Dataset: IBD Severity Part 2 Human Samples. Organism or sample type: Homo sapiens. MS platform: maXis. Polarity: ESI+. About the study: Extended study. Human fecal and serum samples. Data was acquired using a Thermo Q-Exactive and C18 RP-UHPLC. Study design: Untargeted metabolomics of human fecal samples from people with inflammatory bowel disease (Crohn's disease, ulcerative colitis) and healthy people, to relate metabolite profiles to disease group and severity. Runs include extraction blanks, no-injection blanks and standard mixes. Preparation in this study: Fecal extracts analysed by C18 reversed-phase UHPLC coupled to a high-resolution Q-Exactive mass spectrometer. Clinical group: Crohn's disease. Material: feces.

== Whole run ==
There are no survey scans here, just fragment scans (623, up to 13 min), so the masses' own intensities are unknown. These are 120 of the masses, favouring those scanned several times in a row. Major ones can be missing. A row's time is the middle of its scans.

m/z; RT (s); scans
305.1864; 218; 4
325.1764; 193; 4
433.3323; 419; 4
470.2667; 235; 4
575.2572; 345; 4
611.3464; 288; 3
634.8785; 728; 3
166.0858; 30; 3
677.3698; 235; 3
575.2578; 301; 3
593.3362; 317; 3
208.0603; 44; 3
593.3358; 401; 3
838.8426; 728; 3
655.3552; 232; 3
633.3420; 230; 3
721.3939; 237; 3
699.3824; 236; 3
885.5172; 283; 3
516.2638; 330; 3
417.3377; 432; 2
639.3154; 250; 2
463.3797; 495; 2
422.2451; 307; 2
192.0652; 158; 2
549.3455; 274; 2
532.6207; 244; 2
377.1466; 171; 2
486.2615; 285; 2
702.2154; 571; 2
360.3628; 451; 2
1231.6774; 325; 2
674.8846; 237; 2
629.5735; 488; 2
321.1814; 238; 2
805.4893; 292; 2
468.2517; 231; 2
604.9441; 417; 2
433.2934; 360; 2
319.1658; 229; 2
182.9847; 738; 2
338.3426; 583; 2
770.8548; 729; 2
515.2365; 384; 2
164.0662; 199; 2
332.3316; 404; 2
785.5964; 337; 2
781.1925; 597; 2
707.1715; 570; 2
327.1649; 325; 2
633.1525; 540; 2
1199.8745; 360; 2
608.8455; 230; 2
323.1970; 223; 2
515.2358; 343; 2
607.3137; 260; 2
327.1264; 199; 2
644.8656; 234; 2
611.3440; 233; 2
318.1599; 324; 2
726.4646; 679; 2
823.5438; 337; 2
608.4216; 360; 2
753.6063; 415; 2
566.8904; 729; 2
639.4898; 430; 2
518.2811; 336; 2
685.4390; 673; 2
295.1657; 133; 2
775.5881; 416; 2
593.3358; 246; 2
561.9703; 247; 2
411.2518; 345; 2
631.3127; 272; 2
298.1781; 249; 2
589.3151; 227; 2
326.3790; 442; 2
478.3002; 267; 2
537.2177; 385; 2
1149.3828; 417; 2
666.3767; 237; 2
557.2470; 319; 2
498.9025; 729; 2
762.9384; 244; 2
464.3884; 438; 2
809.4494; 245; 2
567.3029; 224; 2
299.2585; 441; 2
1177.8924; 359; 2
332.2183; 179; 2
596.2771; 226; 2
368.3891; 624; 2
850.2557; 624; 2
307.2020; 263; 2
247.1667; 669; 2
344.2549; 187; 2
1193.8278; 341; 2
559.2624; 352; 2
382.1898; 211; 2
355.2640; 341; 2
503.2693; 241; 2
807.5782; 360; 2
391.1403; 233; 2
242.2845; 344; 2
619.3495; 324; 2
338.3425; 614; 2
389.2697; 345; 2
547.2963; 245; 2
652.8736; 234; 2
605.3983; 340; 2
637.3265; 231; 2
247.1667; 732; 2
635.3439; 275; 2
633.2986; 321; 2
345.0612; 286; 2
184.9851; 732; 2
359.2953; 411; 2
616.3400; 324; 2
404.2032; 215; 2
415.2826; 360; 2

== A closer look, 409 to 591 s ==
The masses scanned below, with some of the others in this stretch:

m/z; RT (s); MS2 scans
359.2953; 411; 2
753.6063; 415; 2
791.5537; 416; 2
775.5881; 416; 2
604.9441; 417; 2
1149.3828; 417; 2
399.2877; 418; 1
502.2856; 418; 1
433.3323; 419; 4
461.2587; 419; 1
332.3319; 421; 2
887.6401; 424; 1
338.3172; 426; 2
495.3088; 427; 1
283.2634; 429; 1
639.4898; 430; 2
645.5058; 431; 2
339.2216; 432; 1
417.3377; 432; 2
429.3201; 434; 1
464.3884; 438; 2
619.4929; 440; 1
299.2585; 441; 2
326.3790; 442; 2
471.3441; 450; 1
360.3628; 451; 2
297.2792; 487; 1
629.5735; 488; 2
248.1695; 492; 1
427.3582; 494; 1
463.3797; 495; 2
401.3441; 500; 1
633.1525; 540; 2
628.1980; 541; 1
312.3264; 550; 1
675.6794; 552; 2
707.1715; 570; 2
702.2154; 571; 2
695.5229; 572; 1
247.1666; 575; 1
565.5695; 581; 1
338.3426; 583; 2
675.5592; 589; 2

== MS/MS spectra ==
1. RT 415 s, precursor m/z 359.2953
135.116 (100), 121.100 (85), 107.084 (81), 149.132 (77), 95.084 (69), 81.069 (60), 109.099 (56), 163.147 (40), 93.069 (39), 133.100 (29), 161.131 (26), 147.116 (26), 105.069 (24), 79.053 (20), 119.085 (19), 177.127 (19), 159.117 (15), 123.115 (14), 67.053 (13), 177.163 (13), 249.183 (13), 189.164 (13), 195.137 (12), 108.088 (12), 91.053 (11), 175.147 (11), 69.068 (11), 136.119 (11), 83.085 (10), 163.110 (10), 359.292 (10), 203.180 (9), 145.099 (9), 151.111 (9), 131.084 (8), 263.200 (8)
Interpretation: Composition C24H39O2+; not identified further. Confidence 1.00.
Peaks:
  359.292: precursor
  263.200: C17H27O2+ (C7H12 lost)
  249.183: C16H25O2+
  195.137: C12H19O2+
  177.163: C13H21+
  177.127: C12H17O+
  175.147: C13H19+
  163.147: C12H19+
  163.110: C11H15O+
  161.131: C12H17+
  151.111: C10H15O+
  149.132: C11H17+
  147.116: C11H15+
  145.099: C11H13+
  135.116: C10H15+
  133.100: C10H13+
  131.084: C10H11+
  123.115: C9H15+
  121.100: C9H13+
  119.085: C9H11+
  109.099: C8H13+
  107.084: C8H11+
  105.069: C8H9+
  95.084: C7H11+
  93.069: C7H9+
  91.053: C7H7+
  83.085: C6H11+
  81.069: C6H9+
  79.053: C6H7+
  69.068: C5H9+
  67.053: C5H7+

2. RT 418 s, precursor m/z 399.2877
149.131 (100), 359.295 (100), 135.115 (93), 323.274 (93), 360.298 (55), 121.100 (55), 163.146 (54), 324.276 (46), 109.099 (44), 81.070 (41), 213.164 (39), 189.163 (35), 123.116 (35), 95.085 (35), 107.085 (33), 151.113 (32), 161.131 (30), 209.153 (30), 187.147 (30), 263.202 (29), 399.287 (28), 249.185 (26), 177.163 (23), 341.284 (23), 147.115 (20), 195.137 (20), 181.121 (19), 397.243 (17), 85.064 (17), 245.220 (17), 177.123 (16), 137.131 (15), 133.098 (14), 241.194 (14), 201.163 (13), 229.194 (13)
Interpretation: Level 2: Lithocholic acid | C24H40O3 | [M+Na]+ | C1CC2CC(O)CCC2(C)C2CCC3(C)C(C(C)CCC(=O)O)CCC3C12.
Peaks:
  399.287: precursor
  241.194: C18H25+
  229.194: C17H25+
  209.153: C13H21O2+
  201.163: C15H21+
  195.137: C12H19O2+
  189.163: C14H21+
  187.147: C14H19+
  181.121: C11H17O2+
  177.163: C13H21+
  177.123: C10H18NaO+
  163.146: C12H19+
  161.131: C12H17+
  149.131: C11H17+
  147.115: C11H15+
  135.115: C10H15+
  123.116: C9H15+
  121.100: C9H13+
  109.099: C8H13+
  107.085: C8H11+
  95.085: C7H11+

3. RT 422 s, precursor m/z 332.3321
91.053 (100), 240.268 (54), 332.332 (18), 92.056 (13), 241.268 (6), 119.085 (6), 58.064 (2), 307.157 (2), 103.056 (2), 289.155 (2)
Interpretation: [M]+ of C23H42N: Benzyl-dimethyl-tetradecylammonium, CCCCCCCCCCCCCC[N+](C)(C)Cc1ccccc1, or an isomer much like it. Confidence 0.96. Class: Benzene and substituted derivatives.
Peaks:
  332.332: precursor
  240.268: C16H34N+ (C7H8 lost)
  119.085: C9H11+
  91.053: C7H7+

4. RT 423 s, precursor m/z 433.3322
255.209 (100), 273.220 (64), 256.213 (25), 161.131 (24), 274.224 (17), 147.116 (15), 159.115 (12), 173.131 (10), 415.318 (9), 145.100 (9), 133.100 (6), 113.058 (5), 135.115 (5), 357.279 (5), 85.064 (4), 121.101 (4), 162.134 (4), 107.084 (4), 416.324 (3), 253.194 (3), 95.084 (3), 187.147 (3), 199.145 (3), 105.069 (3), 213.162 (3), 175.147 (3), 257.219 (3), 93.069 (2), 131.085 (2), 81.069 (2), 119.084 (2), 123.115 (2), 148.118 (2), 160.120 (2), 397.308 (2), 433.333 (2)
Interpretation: Composition C27H45O4+; not identified further. Confidence 1.00.
Peaks:
  415.318: C27H43O3+ (H2O lost)
  273.220: C19H29O+
  255.209: C19H27+
  173.131: C13H17+
  161.131: C12H17+
  159.115: C12H15+
  147.116: C11H15+
  145.100: C11H13+
  135.115: C10H15+
  133.100: C10H13+
  121.101: C9H13+
  113.058: C6H9O2+
  85.064: C5H9O+

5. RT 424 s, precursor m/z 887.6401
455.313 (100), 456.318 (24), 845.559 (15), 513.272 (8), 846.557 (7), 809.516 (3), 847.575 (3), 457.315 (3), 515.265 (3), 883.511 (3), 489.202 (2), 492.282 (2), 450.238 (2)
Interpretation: Ion C54H88NaO8+, likely [2M+Na]+ of C27H44O4; structure open. This ion alone may not settle the call. Confidence 0.91.

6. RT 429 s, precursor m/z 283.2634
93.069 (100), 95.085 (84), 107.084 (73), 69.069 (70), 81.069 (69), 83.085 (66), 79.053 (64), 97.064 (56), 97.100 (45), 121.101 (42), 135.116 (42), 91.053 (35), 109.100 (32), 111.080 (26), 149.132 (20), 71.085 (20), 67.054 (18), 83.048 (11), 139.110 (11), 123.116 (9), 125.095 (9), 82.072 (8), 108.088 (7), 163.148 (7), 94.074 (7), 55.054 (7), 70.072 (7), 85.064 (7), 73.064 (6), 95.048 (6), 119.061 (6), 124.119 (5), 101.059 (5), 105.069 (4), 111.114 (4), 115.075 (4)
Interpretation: Composition C18H35O2+; not identified further. Confidence 1.00.
Peaks:
  149.132: C11H17+
  139.110: C9H15O+
  135.116: C10H15+
  125.095: C8H13O+
  123.116: C9H15+
  121.101: C9H13+
  111.080: C7H11O+
  109.100: C8H13+
  107.084: C8H11+
  105.069: C8H9+
  101.059: C5H9O2+
  97.100: C7H13+
  97.064: C6H9O+
  95.085: C7H11+
  95.048: C6H7O+
  93.069: C7H9+
  91.053: C7H7+
  85.064: C5H9O+
  83.085: C6H11+
  83.048: C5H7O+
  81.069: C6H9+
  79.053: C6H7+
  73.064: C4H9O+
  71.085: C5H11+
  69.069: C5H9+
  67.054: C5H7+
  55.054: C4H7+

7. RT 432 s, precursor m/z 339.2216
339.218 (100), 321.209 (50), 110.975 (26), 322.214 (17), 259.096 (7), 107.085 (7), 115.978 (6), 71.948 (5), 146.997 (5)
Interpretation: Neutral losses: H2O to 321.209. Formula candidates: C17H31N4OS+, score 0.56. The first would be C17H30N4OS as [M+H]+. Under C17H31N4OS+: fragments: 321.209 C17H29N4S+, 107.085 C8H11+. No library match.

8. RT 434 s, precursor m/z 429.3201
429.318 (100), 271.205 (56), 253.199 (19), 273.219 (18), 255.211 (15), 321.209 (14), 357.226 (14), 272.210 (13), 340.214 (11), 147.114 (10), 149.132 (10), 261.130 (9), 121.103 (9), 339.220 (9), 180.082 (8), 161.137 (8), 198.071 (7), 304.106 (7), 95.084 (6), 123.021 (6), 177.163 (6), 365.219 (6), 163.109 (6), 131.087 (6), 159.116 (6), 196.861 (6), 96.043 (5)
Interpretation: Small ions: 161.137 C6H17N4O+, 159.116 C12H15+, 149.132 C11H17+, 95.084 C7H11+. Formula: undetermined. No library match.

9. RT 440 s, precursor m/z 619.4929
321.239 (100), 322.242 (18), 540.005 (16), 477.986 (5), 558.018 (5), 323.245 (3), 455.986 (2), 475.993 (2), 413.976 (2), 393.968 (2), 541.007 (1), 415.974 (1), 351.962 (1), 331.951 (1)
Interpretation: Composition C36H68NaO6+; not identified further. Confidence 0.90.

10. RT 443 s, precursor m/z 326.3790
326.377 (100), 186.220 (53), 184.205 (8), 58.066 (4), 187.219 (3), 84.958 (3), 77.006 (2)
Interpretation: Composition C22H48N+; not identified further. Confidence 1.00.
Peaks:
  326.377: precursor
  186.220: C12H28N+
  184.205: C12H26N+
  58.066: C3H8N+

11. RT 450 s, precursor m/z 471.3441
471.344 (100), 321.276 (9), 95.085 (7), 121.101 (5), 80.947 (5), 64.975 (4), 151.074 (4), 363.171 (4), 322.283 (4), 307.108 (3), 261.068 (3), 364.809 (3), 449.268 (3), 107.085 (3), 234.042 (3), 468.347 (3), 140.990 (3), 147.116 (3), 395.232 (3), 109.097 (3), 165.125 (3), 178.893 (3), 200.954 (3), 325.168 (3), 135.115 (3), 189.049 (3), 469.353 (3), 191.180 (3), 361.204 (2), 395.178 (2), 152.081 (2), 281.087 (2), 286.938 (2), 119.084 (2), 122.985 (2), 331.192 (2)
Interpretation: Small ions: 147.116 C11H15+, 121.101 C9H13+, 107.085 C8H11+, 95.085 C7H11+. Formula: undetermined. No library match.

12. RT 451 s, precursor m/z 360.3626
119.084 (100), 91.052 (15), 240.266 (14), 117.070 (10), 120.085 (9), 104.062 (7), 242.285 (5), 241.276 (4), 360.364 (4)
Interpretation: [M]+ of C25H46N; a weak lead is (4-ethylphenyl)methyl-dimethyl-tetradecylazanium, CCCCCCCCCCCCCC[N+](C)(C)Cc1ccc(CC)cc1 or something close to it. Confidence 0.61. Class: Benzene and substituted derivatives.
Peaks:
  360.364: precursor
  240.266: C16H34N+
  119.084: C9H11+
  117.070: C9H9+
  91.052: C7H7+

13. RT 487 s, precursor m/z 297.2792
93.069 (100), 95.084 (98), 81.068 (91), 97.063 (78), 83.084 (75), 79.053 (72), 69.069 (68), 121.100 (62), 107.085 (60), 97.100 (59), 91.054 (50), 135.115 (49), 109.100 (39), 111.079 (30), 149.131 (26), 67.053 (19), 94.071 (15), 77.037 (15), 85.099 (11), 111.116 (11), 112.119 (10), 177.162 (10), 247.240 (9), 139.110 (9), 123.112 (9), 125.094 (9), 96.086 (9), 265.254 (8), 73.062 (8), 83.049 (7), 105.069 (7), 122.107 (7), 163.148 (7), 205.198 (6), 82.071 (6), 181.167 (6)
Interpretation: Composition C19H37O2+; not identified further. Confidence 1.00.
Peaks:
  247.240: C18H31+
  149.131: C11H17+
  139.110: C9H15O+
  135.115: C10H15+
  125.094: C8H13O+
  121.100: C9H13+
  111.116: C8H15+
  111.079: C7H11O+
  109.100: C8H13+
  107.085: C8H11+
  105.069: C8H9+
  97.100: C7H13+
  97.063: C6H9O+
  95.084: C7H11+
  93.069: C7H9+
  91.054: C7H7+
  83.084: C6H11+
  83.049: C5H7O+
  81.068: C6H9+
  79.053: C6H7+
  77.037: C6H5+
  69.069: C5H9+
  67.053: C5H7+

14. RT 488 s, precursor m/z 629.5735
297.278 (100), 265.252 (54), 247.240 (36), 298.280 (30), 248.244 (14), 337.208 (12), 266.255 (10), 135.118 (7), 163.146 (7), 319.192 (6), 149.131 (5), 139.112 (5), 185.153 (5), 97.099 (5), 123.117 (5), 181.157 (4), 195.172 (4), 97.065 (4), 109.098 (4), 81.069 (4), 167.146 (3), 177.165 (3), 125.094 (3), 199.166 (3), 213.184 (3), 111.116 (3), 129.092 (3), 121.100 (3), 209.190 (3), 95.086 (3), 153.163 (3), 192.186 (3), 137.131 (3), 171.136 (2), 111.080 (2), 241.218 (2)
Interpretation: Composition C38H77O6+; not identified further. Confidence 0.99. Class: Fatty Acyls.
Peaks:
  297.278: C19H37O2+
  265.252: C18H33O+
  247.240: C18H31+
  195.172: C13H23O+
  185.153: C11H21O2+
  181.157: C12H21O+
  163.146: C12H19+
  149.131: C11H17+
  139.112: C9H15O+
  123.117: C9H15+
  97.065: C6H9O+

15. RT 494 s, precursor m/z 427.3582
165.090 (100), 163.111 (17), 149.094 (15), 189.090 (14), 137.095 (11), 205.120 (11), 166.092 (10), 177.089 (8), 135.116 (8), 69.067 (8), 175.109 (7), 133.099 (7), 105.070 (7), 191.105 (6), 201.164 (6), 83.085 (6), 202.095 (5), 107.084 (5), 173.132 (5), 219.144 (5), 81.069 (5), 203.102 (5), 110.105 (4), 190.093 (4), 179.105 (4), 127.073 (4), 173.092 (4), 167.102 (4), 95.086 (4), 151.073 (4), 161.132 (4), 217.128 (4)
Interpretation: Composition C29H47O2+; not identified further. Confidence 0.94. Class: Prenol lipids.
Peaks:
  205.120: C13H17O2+
  191.105: C12H15O2+
  189.090: C12H13O2+
  179.105: C11H15O2+
  177.089: C11H13O2+
  175.109: C12H15O+
  173.132: C13H17+
  165.090: C10H13O2+
  163.111: C11H15O+
  149.094: C10H13O+
  137.095: C9H13O+
  135.116: C10H15+
  127.073: C7H11O2+
  107.084: C8H11+
  105.070: C8H9+
  83.085: C6H11+
  81.069: C6H9+
Candidates for C29H46O2 [M+H]+, with the chance of each:
  CC(C)=CCCC(C)=CCCC(C)CCCC1(C)CCc2c(C)c(O)c(C)c(C)c2O1: 0.48
  none of these: 0.52

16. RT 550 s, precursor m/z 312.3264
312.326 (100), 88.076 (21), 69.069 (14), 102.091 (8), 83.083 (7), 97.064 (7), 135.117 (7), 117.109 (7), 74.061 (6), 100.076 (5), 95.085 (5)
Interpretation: Ion C20H42NO+, likely [M+H]+ of C20H41NO; structure open. Confidence 0.94.
Peaks:
  312.326: precursor
  135.117: C10H15+
  102.091: C5H12NO+
  100.076: C5H10NO+
  97.064: C6H9O+
  95.085: C7H11+
  88.076: C4H10NO+
  74.061: C3H8NO+
  69.069: C5H9+
Candidates for C20H41NO [M+H]+, with the chance of each:
  Icosanamide, CCCCCCCCCCCCCCCCCCCC(N)=O: 0.45
  3,7,11,15-tetramethylhexadecanamide, CC(C)CCCC(C)CCCC(C)CCCC(C)CC(N)=O: 0.06
  none of these: 0.49

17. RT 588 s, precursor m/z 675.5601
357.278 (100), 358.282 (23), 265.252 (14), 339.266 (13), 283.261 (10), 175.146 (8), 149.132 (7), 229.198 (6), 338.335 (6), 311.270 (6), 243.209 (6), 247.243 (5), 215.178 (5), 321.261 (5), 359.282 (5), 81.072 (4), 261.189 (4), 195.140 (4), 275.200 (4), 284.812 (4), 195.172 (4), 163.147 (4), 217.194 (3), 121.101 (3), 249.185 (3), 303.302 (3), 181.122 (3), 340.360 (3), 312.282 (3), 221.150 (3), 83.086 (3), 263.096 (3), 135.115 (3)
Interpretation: Composition C42H75O6+; not identified further. Confidence 0.90.
Peaks:
  357.278: C24H37O2+
  339.266: C24H35O+
  321.261: C17H37O5+
  311.270: C23H35+
  283.261: C18H35O2+
  265.252: C18H33O+
  243.209: C18H27+
  215.178: C16H23+
  175.146: C13H19+
  149.132: C11H17+

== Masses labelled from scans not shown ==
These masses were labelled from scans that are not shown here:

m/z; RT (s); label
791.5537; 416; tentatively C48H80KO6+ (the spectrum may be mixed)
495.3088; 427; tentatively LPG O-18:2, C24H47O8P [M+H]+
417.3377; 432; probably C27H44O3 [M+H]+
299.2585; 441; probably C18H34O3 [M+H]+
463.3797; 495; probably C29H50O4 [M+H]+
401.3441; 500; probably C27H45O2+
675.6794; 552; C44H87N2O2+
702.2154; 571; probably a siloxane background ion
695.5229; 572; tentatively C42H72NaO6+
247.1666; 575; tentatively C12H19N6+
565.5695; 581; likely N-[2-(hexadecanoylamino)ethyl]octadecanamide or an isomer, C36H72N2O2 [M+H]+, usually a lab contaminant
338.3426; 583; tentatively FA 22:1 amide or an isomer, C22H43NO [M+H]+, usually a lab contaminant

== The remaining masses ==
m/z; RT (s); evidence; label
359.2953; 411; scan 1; C24H39O2+
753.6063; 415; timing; probably [2M+H]+ of the molecule that gives 399.2877 (putatively Lithocholic acid)
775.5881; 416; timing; probably [2M+Na]+ of the molecule that gives 399.2877 (putatively Lithocholic acid)
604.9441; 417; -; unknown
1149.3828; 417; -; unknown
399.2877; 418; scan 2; putatively Lithocholic acid, C24H40O3 [M+Na]+
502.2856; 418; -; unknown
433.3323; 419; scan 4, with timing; probably [M+H]+ of the molecule that gives 887.6401 (C27H44O4)
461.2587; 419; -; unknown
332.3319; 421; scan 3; Benzyl-dimethyl-tetradecylammonium or an isomer, C23H42N [M]+, usually a lab contaminant
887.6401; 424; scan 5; probably C27H44O4 [2M+Na]+
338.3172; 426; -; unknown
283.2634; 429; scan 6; C18H35O2+
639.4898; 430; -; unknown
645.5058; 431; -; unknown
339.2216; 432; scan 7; unknown
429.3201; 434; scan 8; unknown
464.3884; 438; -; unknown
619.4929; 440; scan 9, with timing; probably [2M+Na]+ of the molecule that gives 299.2585 (C18H34O3)
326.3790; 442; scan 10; C22H48N+
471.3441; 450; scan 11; unknown
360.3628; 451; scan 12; tentatively (4-ethylphenyl)methyl-dimethyl-tetradecylazanium or an isomer, C25H46N [M]+, usually a lab contaminant
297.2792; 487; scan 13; C19H37O2+
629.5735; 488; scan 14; C38H77O6+
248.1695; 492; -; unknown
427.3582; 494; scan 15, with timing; probably [M+H-2H2O]+ of the molecule that gives 463.3797 (C29H50O4)
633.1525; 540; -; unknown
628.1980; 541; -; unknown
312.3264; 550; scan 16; probably C20H41NO [M+H]+
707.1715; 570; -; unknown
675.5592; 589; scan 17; C42H75O6+

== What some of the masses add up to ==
- At 418 s, 3 masses probably come from one molecule, putatively Lithocholic acid (C24H40O3): 399.2877 [M+Na]+, 753.6063 [2M+H]+ and 775.5881 [2M+Na]+.
- At 424 s, 2 masses probably come from one molecule, C27H44O4: 887.6401 [2M+Na]+ and 433.3323 [M+H]+.
- At 441 s, 2 masses probably come from one molecule, C18H34O3: 299.2585 [M+H]+ and 619.4929 [2M+Na]+.
- At 495 s, 2 masses probably come from one molecule, C29H50O4: 463.3797 [M+H]+ and 427.3582 [M+H-2H2O]+.